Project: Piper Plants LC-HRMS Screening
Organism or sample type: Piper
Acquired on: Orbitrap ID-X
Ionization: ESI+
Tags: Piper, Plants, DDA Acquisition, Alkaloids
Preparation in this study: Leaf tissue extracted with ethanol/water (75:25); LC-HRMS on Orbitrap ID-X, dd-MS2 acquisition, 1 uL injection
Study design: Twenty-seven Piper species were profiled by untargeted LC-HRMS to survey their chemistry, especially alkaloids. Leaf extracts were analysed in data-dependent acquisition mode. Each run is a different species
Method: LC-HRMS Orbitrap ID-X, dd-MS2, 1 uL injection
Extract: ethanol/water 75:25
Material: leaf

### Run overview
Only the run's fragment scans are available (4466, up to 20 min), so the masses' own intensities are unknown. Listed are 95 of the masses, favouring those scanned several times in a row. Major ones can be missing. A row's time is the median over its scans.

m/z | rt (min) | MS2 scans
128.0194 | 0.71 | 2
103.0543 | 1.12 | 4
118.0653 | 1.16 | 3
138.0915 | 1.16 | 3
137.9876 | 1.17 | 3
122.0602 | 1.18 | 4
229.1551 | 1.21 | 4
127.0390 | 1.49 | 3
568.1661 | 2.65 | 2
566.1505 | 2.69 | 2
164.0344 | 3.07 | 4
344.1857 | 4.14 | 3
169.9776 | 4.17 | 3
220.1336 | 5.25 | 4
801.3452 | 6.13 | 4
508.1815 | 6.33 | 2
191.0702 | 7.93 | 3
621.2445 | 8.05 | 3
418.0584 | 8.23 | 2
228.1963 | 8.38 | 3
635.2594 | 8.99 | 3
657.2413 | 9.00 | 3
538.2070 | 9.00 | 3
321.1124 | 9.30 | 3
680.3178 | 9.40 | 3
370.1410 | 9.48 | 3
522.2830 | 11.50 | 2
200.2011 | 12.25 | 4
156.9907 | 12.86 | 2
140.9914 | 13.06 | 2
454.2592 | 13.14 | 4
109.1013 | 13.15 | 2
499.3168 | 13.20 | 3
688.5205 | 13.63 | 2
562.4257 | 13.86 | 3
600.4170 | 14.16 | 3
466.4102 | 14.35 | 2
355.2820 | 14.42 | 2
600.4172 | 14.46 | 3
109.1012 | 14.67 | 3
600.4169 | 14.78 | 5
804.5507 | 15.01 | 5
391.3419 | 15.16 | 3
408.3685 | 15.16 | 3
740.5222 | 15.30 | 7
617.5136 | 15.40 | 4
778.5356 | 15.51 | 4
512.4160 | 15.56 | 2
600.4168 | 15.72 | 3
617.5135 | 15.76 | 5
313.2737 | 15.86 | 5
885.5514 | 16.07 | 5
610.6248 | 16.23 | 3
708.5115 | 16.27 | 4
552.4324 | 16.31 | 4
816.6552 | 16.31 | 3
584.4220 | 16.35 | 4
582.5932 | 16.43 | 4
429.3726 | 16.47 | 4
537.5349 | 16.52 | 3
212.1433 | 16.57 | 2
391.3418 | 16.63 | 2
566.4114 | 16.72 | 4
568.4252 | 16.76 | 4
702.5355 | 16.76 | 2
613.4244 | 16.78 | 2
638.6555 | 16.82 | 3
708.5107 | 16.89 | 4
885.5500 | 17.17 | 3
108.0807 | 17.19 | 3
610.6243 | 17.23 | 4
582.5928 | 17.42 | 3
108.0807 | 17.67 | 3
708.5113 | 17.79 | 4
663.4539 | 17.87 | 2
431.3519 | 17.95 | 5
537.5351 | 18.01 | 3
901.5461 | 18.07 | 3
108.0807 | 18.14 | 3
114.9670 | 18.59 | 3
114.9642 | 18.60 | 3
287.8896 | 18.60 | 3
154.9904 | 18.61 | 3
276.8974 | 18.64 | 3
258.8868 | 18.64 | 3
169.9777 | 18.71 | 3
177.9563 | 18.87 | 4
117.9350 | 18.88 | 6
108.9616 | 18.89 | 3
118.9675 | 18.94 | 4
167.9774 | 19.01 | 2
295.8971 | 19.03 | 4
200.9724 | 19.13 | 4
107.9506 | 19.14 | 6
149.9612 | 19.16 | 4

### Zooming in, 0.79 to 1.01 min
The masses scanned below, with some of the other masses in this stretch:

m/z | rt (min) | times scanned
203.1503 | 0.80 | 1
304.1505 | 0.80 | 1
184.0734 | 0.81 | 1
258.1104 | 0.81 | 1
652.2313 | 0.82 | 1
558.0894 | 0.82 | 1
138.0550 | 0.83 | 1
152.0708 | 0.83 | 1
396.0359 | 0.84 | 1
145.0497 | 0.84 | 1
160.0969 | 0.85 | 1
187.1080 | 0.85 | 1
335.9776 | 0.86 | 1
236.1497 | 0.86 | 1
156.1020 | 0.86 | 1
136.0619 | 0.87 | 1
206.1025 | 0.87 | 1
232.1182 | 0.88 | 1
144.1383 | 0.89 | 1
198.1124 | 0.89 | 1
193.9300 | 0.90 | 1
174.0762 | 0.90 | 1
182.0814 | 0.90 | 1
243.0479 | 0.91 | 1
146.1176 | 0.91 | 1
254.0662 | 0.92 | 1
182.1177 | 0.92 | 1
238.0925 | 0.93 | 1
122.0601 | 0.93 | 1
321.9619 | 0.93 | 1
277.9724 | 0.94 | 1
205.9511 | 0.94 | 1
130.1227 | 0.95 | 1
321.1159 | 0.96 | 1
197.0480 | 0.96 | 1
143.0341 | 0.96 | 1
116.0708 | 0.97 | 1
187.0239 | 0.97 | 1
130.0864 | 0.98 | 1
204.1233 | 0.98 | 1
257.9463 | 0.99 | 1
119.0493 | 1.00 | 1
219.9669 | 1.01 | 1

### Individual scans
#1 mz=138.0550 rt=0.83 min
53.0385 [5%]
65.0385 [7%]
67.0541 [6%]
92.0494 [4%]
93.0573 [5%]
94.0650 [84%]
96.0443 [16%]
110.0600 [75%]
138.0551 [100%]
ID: The ion is C7H8NO2+. Class: Pyridines and derivatives.
Peak formulas, by exact mass:
- m/z 138.0551 precursor
- m/z 110.0600 C6H8NO+ loss of CO
- m/z 96.0443 C5H6NO+ loss of C2H2O
- m/z 94.0650 C6H8N+ loss of CO2
- m/z 92.0494 C6H6N+ loss of CH2O2
- m/z 67.0541 C5H7+ loss of C2HNO2
- m/z 65.0385 C5H5+ loss of C2H3NO2
- m/z 53.0385 C4H5+ loss of C3H3NO2

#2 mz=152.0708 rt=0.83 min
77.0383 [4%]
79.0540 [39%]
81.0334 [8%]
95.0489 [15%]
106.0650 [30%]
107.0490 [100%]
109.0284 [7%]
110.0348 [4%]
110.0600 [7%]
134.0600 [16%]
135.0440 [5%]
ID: The ion is C8H10NO2+.
Chance of each structure for C8H11NO3 [M+H-H2O]+:
- Norepinephrine, NCC(O)c1ccc(O)c(O)c1 (0.35)
- 2-(2-amino-1-hydroxyethyl)benzene-1,4-diol, NCC(O)c1cc(O)ccc1O (0.03)
- other (0.62)
Peak formulas, by exact mass:
- m/z 135.0440 C8H7O2+ loss of NH3
- m/z 134.0600 C8H8NO+ loss of H2O
- m/z 110.0600 C6H8NO+ loss of C2H2O
- m/z 109.0284 C6H5O2+ loss of C2H5N
- m/z 107.0490 C7H7O+ loss of CH3NO
- m/z 106.0650 C7H8N+ loss of CH2O2
- m/z 95.0489 C6H7O+ loss of C2H3NO
- m/z 81.0334 C5H5O+ loss of C3H5NO
- m/z 79.0540 C6H7+ loss of C2H3NO2
- m/z 77.0383 C6H5+ loss of C2H5NO2

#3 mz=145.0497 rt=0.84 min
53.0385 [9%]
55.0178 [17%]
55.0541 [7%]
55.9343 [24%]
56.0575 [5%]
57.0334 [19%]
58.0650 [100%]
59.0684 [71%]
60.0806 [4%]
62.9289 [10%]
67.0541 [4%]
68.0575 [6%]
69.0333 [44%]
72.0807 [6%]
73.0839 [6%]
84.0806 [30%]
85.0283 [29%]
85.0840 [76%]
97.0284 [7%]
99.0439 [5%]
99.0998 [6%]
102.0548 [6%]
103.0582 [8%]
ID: Losses from the precursor: C2H4O2 to 85.0283. Small ions: 99.0439 C5H7O2+, 97.0284 C5H5O2+, 85.0283 C4H5O2+, 69.0333 C4H5O+, 57.0334 C3H5O+, 55.0541 C4H7+, 55.0178 C3H3O+, 53.0385 C4H5+. Possible markers: 85.0283 (the acylcarnitine marker).

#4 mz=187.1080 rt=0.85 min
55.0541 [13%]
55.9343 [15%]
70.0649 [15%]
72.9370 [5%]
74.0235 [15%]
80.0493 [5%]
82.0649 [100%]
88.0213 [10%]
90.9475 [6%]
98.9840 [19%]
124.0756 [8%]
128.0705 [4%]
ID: C8H15N2O3+; most likely C8H14N2O3 as [M+H]+. No structure assigned.
Peak formulas, by exact mass:
- m/z 128.0705 C6H10NO2+ loss of C2H5NO
- m/z 124.0756 C7H10NO+ loss of CH5NO2
- m/z 82.0649 C5H8N+
- m/z 80.0493 C5H6N+
- m/z 74.0235 C2H4NO2+
- m/z 70.0649 C4H8N+
- m/z 55.0541 C4H7+

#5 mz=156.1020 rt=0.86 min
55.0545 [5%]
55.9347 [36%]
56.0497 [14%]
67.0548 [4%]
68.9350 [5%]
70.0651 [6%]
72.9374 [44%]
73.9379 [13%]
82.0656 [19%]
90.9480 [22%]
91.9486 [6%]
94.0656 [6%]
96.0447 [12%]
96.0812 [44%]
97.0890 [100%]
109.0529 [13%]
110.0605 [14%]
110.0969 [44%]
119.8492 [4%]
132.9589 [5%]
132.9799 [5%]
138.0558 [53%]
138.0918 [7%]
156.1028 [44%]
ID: The ion is C8H14NO2+.
Peak formulas, by exact mass:
- m/z 156.1028 precursor
- m/z 138.0918 C8H12NO+ loss of H2O
- m/z 110.0969 C7H12N+ loss of CH2O2
- m/z 110.0605 C6H8NO+ loss of C2H6O
- m/z 109.0529 C6H7NO+•
- m/z 96.0812 C6H10N+ loss of C2H4O2
- m/z 96.0447 C5H6NO+ loss of C3H8O
- m/z 94.0656 C6H8N+ loss of C2H6O2
- m/z 82.0656 C5H8N+ loss of C3H6O2
- m/z 70.0651 C4H8N+ loss of C4H6O2
- m/z 67.0548 C5H7+ loss of C3H7NO2
- m/z 56.0497 C3H6N+
- m/z 55.0545 C4H7+

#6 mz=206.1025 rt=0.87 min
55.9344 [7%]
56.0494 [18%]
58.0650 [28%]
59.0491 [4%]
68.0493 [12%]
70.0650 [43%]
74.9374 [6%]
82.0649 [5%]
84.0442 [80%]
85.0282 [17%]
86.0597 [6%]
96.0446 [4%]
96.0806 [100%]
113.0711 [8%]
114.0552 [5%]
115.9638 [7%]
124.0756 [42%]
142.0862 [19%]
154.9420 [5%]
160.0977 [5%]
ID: C8H16NO5+; most likely C8H15NO5 as [M+H]+. No structure assigned.
Chance of each structure for C8H15NO5 [M+H]+:
- 2-(2-hydroxypropylamino)pentanedioic acid, CC(O)CNC(CCC(=O)O)C(=O)O (0.18)
- other (0.82)
Peak formulas, by exact mass:
- m/z 142.0862 C7H12NO2+ loss of CH2O2 + H2O
- m/z 124.0756 C7H10NO+
- m/z 114.0552 C5H8NO2+ loss of C3H8O3
- m/z 96.0806 C6H10N+
- m/z 96.0446 C5H6NO+
- m/z 86.0597 C4H8NO+
- m/z 85.0282 C4H5O2+
- m/z 84.0442 C4H6NO+
- m/z 82.0649 C5H8N+
- m/z 70.0650 C4H8N+
- m/z 68.0493 C4H6N+
- m/z 59.0491 C3H7O+
- m/z 58.0650 C3H8N+
- m/z 56.0494 C3H6N+

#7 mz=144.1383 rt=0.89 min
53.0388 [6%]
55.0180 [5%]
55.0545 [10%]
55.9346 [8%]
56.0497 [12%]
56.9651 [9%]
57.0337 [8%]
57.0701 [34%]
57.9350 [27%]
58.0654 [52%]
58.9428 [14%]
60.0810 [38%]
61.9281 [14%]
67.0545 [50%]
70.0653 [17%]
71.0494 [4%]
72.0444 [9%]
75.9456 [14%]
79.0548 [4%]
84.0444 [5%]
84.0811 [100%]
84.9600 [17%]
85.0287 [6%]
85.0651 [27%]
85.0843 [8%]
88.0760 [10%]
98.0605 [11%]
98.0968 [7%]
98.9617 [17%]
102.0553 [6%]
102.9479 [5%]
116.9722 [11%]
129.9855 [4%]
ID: The ion is C8H18NO+.
Peak formulas, by exact mass:
- m/z 98.0968 C6H12N+ loss of C2H6O
- m/z 88.0760 C4H10NO+ loss of C4H8
- m/z 85.0651 C5H9O+ loss of C3H9N
- m/z 84.0811 C5H10N+ loss of C3H8O
- m/z 79.0548 C6H7+
- m/z 72.0444 C3H6NO+ loss of C5H12
- m/z 71.0494 C4H7O+ loss of C4H11N
- m/z 70.0653 C4H8N+ loss of C4H10O
- m/z 67.0545 C5H7+
- m/z 60.0810 C3H10N+ loss of C5H8O
- m/z 58.0654 C3H8N+ loss of C5H10O
- m/z 57.0701 C4H9+ loss of C4H9NO
- m/z 57.0337 C3H5O+ loss of C5H13N
- m/z 56.0497 C3H6N+ loss of C5H12O
- m/z 55.0545 C4H7+ loss of C4H11NO
- m/z 55.0180 C3H3O+
- m/z 53.0388 C4H5+

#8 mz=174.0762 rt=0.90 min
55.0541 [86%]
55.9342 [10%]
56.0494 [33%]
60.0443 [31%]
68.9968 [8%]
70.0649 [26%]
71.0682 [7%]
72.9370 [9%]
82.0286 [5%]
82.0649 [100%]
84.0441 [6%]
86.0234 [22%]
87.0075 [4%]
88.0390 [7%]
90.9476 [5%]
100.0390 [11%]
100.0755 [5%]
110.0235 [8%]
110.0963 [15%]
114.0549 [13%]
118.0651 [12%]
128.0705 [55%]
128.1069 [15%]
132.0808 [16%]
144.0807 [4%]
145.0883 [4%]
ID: C7H12NO4+; most likely C7H11NO4 as [M+H]+. No structure assigned. Class: Carboxylic acids and derivatives.
Peak formulas, by exact mass:
- m/z 128.0705 C6H10NO2+ loss of CH2O2
- m/z 114.0549 C5H8NO2+ loss of C2H4O2
- m/z 110.0235 C5H4NO2+
- m/z 100.0755 C5H10NO+ loss of C2H2O3
- m/z 100.0390 C4H6NO2+ loss of C3H6O2
- m/z 88.0390 C3H6NO2+ loss of C4H6O2
- m/z 87.0075 C3H3O3+ loss of C4H9NO
- m/z 86.0234 C3H4NO2+ loss of C4H8O2
- m/z 84.0441 C4H6NO+ loss of C3H6O3
- m/z 82.0649 C5H8N+ loss of C2H4O4
- m/z 82.0286 C4H4NO+ loss of C3H8O3
- m/z 70.0649 C4H8N+
- m/z 68.9968 C3HO2+
- m/z 60.0443 C2H6NO+
- m/z 56.0494 C3H6N+
- m/z 55.0541 C4H7+

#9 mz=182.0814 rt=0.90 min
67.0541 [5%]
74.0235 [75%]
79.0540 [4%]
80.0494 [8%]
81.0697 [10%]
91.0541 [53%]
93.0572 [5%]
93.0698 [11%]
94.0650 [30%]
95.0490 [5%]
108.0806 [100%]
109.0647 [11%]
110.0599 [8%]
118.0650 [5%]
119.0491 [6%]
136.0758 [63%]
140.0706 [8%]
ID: C9H12NO3+; most likely C9H11NO3 as [M+H]+. No structure assigned.
Peak formulas, by exact mass:
- m/z 140.0706 C7H10NO2+ loss of C2H2O
- m/z 136.0758 C8H10NO+ loss of CH2O2
- m/z 119.0491 C8H7O+ loss of CH5NO2
- m/z 118.0650 C8H8N+ loss of CH2O2 + H2O
- m/z 110.0599 C6H8NO+ loss of C3H4O2
- m/z 109.0647 C7H9O+ loss of C2H3NO2
- m/z 108.0806 C7H10N+ loss of C2H2O3
- m/z 95.0490 C6H7O+ loss of C3H5NO2
- m/z 94.0650 C6H8N+ loss of C3H4O3
- m/z 93.0698 C7H9+ loss of C2H3NO3
- m/z 91.0541 C7H7+ loss of C2H5NO3
- m/z 81.0697 C6H9+
- m/z 80.0494 C5H6N+
- m/z 79.0540 C6H7+
- m/z 74.0235 C2H4NO2+
- m/z 67.0541 C5H7+

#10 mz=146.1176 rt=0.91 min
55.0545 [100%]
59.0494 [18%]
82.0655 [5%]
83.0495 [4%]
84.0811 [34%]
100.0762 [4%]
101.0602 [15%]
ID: The ion is C7H16NO2+.
Peak formulas, by exact mass:
- m/z 101.0602 C5H9O2+ loss of C2H7N
- m/z 100.0762 C5H10NO+ loss of C2H6O
- m/z 84.0811 C5H10N+ loss of C2H6O2
- m/z 83.0495 C5H7O+
- m/z 82.0655 C5H8N+
- m/z 59.0494 C3H7O+ loss of C4H9NO
- m/z 55.0545 C4H7+ loss of C3H9NO2

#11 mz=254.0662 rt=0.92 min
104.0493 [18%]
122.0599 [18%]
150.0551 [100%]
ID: C11H12NO6+; most likely C11H11NO6 as [M+H]+. No structure assigned.
Chance of each structure for C11H11NO6 [M+H]+:
- 4-[bis(carboxymethyl)amino]benzoic acid, O=C(O)CN(CC(=O)O)c1ccc(C(=O)O)cc1 (0.13)
- 2-[bis(carboxymethyl)amino]benzoic acid, O=C(O)CN(CC(=O)O)c1ccccc1C(=O)O (0.08)
- other (0.79)
Peak formulas, by exact mass:
- m/z 150.0551 C8H8NO2+
- m/z 122.0599 C7H8NO+
- m/z 104.0493 C7H6N+

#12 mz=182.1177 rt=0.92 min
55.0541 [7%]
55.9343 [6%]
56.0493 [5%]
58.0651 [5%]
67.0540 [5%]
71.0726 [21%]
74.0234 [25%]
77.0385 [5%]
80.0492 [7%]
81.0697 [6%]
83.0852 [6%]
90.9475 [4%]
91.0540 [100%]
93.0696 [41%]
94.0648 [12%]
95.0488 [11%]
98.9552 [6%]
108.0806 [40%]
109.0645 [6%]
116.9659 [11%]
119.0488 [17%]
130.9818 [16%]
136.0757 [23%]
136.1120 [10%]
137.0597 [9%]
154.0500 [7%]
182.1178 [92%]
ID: The ion is C10H16NO2+.
Peak formulas, by exact mass:
- m/z 182.1178 precursor
- m/z 137.0597 C8H9O2+ loss of C2H7N
- m/z 136.1120 C9H14N+ loss of CH2O2
- m/z 136.0757 C8H10NO+ loss of C2H6O
- m/z 119.0488 C8H7O+
- m/z 109.0645 C7H9O+ loss of C3H7NO
- m/z 108.0806 C7H10N+ loss of C3H6O2
- m/z 95.0488 C6H7O+ loss of C4H9NO
- m/z 94.0648 C6H8N+ loss of C4H8O2
- m/z 93.0696 C7H9+ loss of C3H7NO2
- m/z 91.0540 C7H7+ loss of C3H9NO2
- m/z 83.0852 C6H11+ loss of C4H5NO2
- m/z 81.0697 C6H9+
- m/z 80.0492 C5H6N+
- m/z 77.0385 C6H5+
- m/z 74.0234 C2H4NO2+
- m/z 67.0540 C5H7+
- m/z 58.0651 C3H8N+
- m/z 56.0493 C3H6N+
- m/z 55.0541 C4H7+

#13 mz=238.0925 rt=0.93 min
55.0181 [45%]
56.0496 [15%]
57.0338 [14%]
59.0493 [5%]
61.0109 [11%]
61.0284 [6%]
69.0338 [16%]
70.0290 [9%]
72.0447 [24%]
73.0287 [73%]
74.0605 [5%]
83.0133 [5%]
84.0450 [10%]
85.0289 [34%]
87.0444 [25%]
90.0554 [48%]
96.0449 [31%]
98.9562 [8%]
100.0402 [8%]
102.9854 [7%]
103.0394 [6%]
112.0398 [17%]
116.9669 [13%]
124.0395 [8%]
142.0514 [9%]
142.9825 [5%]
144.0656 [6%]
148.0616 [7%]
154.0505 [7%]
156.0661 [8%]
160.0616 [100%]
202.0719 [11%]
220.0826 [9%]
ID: C8H16NO7+; most likely C8H15NO7 as [M+H]+. No structure assigned.
Peak formulas, by exact mass:
- m/z 156.0661 C7H10NO3+
- m/z 154.0505 C7H8NO3+
- m/z 144.0656 C6H10NO3+ loss of C2H6O4
- m/z 124.0395 C6H6NO2+
- m/z 112.0398 C5H6NO2+
- m/z 103.0394 C4H7O3+
- m/z 100.0402 C4H6NO2+
- m/z 96.0449 C5H6NO+
- m/z 90.0554 C3H8NO2+
- m/z 87.0444 C4H7O2+
- m/z 85.0289 C4H5O2+
- m/z 84.0450 C4H6NO+
- m/z 83.0133 C4H3O2+
- m/z 74.0605 C3H8NO+
- m/z 73.0287 C3H5O2+
- m/z 72.0447 C3H6NO+
- m/z 70.0290 C3H4NO+
- m/z 69.0338 C4H5O+
- m/z 61.0284 C2H5O2+
- m/z 59.0493 C3H7O+
- m/z 57.0338 C3H5O+
- m/z 56.0496 C3H6N+
- m/z 55.0181 C3H3O+

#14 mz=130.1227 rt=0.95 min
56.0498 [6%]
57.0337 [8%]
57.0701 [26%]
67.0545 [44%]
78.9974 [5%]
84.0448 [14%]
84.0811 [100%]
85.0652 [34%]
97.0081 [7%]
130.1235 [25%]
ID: The ion is C7H16NO+.
Peak formulas, by exact mass:
- m/z 130.1235 precursor
- m/z 85.0652 C5H9O+ loss of C2H7N
- m/z 84.0811 C5H10N+ loss of C2H6O
- m/z 67.0545 C5H7+
- m/z 57.0701 C4H9+ loss of C3H7NO
- m/z 57.0337 C3H5O+ loss of C4H11N
- m/z 56.0498 C3H6N+ loss of C4H10O

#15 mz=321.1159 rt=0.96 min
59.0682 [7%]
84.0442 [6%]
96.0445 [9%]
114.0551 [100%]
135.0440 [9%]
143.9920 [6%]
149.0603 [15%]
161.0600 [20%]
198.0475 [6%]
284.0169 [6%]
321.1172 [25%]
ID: Small ions: 114.0551 C5H8NO2+, 96.0445 C5H6NO+, 84.0442 C4H6NO+.

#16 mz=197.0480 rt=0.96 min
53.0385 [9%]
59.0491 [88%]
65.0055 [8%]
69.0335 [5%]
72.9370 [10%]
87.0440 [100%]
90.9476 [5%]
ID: Formula only (level 4): C6H12O5S, [M+H]+.
Peak formulas, by exact mass:
- m/z 87.0440 C4H7O2+
- m/z 69.0335 C4H5O+
- m/z 65.0055 CH5OS+
- m/z 59.0491 C3H7O+
- m/z 53.0385 C4H5+

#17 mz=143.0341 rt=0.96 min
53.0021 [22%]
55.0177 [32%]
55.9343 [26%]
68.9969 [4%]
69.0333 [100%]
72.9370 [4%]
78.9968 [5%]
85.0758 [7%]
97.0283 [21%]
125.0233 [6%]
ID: C6H7O4+; most likely C6H6O4 as [M+H]+. No structure assigned.
Peak formulas, by exact mass:
- m/z 125.0233 C6H5O3+ loss of H2O
- m/z 97.0283 C5H5O2+ loss of CH2O2
- m/z 69.0333 C4H5O+ loss of C2H2O3
- m/z 68.9969 C3HO2+ loss of C3H6O2
- m/z 55.0177 C3H3O+ loss of C3H4O3
- m/z 53.0021 C3HO+ loss of C3H6O3

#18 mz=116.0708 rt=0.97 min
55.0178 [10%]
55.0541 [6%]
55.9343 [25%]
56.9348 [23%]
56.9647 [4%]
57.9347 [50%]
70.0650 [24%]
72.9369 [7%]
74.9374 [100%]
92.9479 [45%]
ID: The ion is C5H10NO2+. Much of the strong signal is not assigned to this ion.

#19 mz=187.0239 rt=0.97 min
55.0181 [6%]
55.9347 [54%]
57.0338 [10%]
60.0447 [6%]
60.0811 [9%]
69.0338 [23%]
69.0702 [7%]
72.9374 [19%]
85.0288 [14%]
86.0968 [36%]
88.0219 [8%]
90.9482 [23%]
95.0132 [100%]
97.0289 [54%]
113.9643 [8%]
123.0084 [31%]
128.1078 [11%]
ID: Losses from the precursor: CH2O2 + H2O to 123.0084. Small ions: 97.0289 C5H5O2+, 95.0132 C5H3O2+, 85.0288 C4H5O2+, 69.0338 C4H5O+, 57.0338 C3H5O+, 55.0181 C3H3O+.

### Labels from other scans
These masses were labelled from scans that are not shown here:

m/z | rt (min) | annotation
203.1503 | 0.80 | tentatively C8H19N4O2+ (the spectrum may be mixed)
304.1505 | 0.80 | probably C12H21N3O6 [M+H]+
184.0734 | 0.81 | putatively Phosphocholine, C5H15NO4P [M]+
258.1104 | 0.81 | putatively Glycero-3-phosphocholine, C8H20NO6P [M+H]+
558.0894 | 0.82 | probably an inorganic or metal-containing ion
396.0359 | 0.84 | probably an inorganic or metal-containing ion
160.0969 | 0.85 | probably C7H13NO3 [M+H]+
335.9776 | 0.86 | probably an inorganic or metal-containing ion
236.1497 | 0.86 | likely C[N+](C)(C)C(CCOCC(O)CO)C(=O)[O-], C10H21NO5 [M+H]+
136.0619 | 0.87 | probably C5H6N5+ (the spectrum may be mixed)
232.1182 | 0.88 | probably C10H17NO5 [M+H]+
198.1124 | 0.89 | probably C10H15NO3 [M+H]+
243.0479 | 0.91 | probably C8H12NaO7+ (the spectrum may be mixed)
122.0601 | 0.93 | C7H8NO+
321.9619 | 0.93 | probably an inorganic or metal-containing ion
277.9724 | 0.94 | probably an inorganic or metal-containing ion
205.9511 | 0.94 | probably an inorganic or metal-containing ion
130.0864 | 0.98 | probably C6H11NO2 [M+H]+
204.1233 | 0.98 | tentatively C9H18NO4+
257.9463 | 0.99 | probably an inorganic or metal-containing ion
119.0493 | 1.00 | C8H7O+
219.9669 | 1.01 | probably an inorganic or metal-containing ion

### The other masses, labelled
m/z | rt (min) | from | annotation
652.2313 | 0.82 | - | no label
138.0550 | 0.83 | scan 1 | C7H8NO2+
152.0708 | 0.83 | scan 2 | C8H10NO2+
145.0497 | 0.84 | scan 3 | no label
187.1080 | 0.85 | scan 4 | probably C8H14N2O3 [M+H]+
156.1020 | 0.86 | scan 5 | C8H14NO2+
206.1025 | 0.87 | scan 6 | probably C8H15NO5 [M+H]+
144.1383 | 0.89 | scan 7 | C8H18NO+
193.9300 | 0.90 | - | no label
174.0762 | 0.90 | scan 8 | probably C7H11NO4 [M+H]+
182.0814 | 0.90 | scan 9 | probably C9H11NO3 [M+H]+
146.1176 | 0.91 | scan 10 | C7H16NO2+
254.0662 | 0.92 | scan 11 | probably C11H11NO6 [M+H]+
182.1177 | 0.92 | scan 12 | C10H16NO2+
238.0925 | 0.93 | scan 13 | probably C8H15NO7 [M+H]+
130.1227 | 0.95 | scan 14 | C7H16NO+
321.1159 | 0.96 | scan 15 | no label
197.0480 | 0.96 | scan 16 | probably C6H12O5S [M+H]+
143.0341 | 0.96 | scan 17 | probably C6H6O4 [M+H]+
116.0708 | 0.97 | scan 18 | probably C5H10NO2+ (the spectrum may be mixed)
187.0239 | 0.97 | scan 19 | no label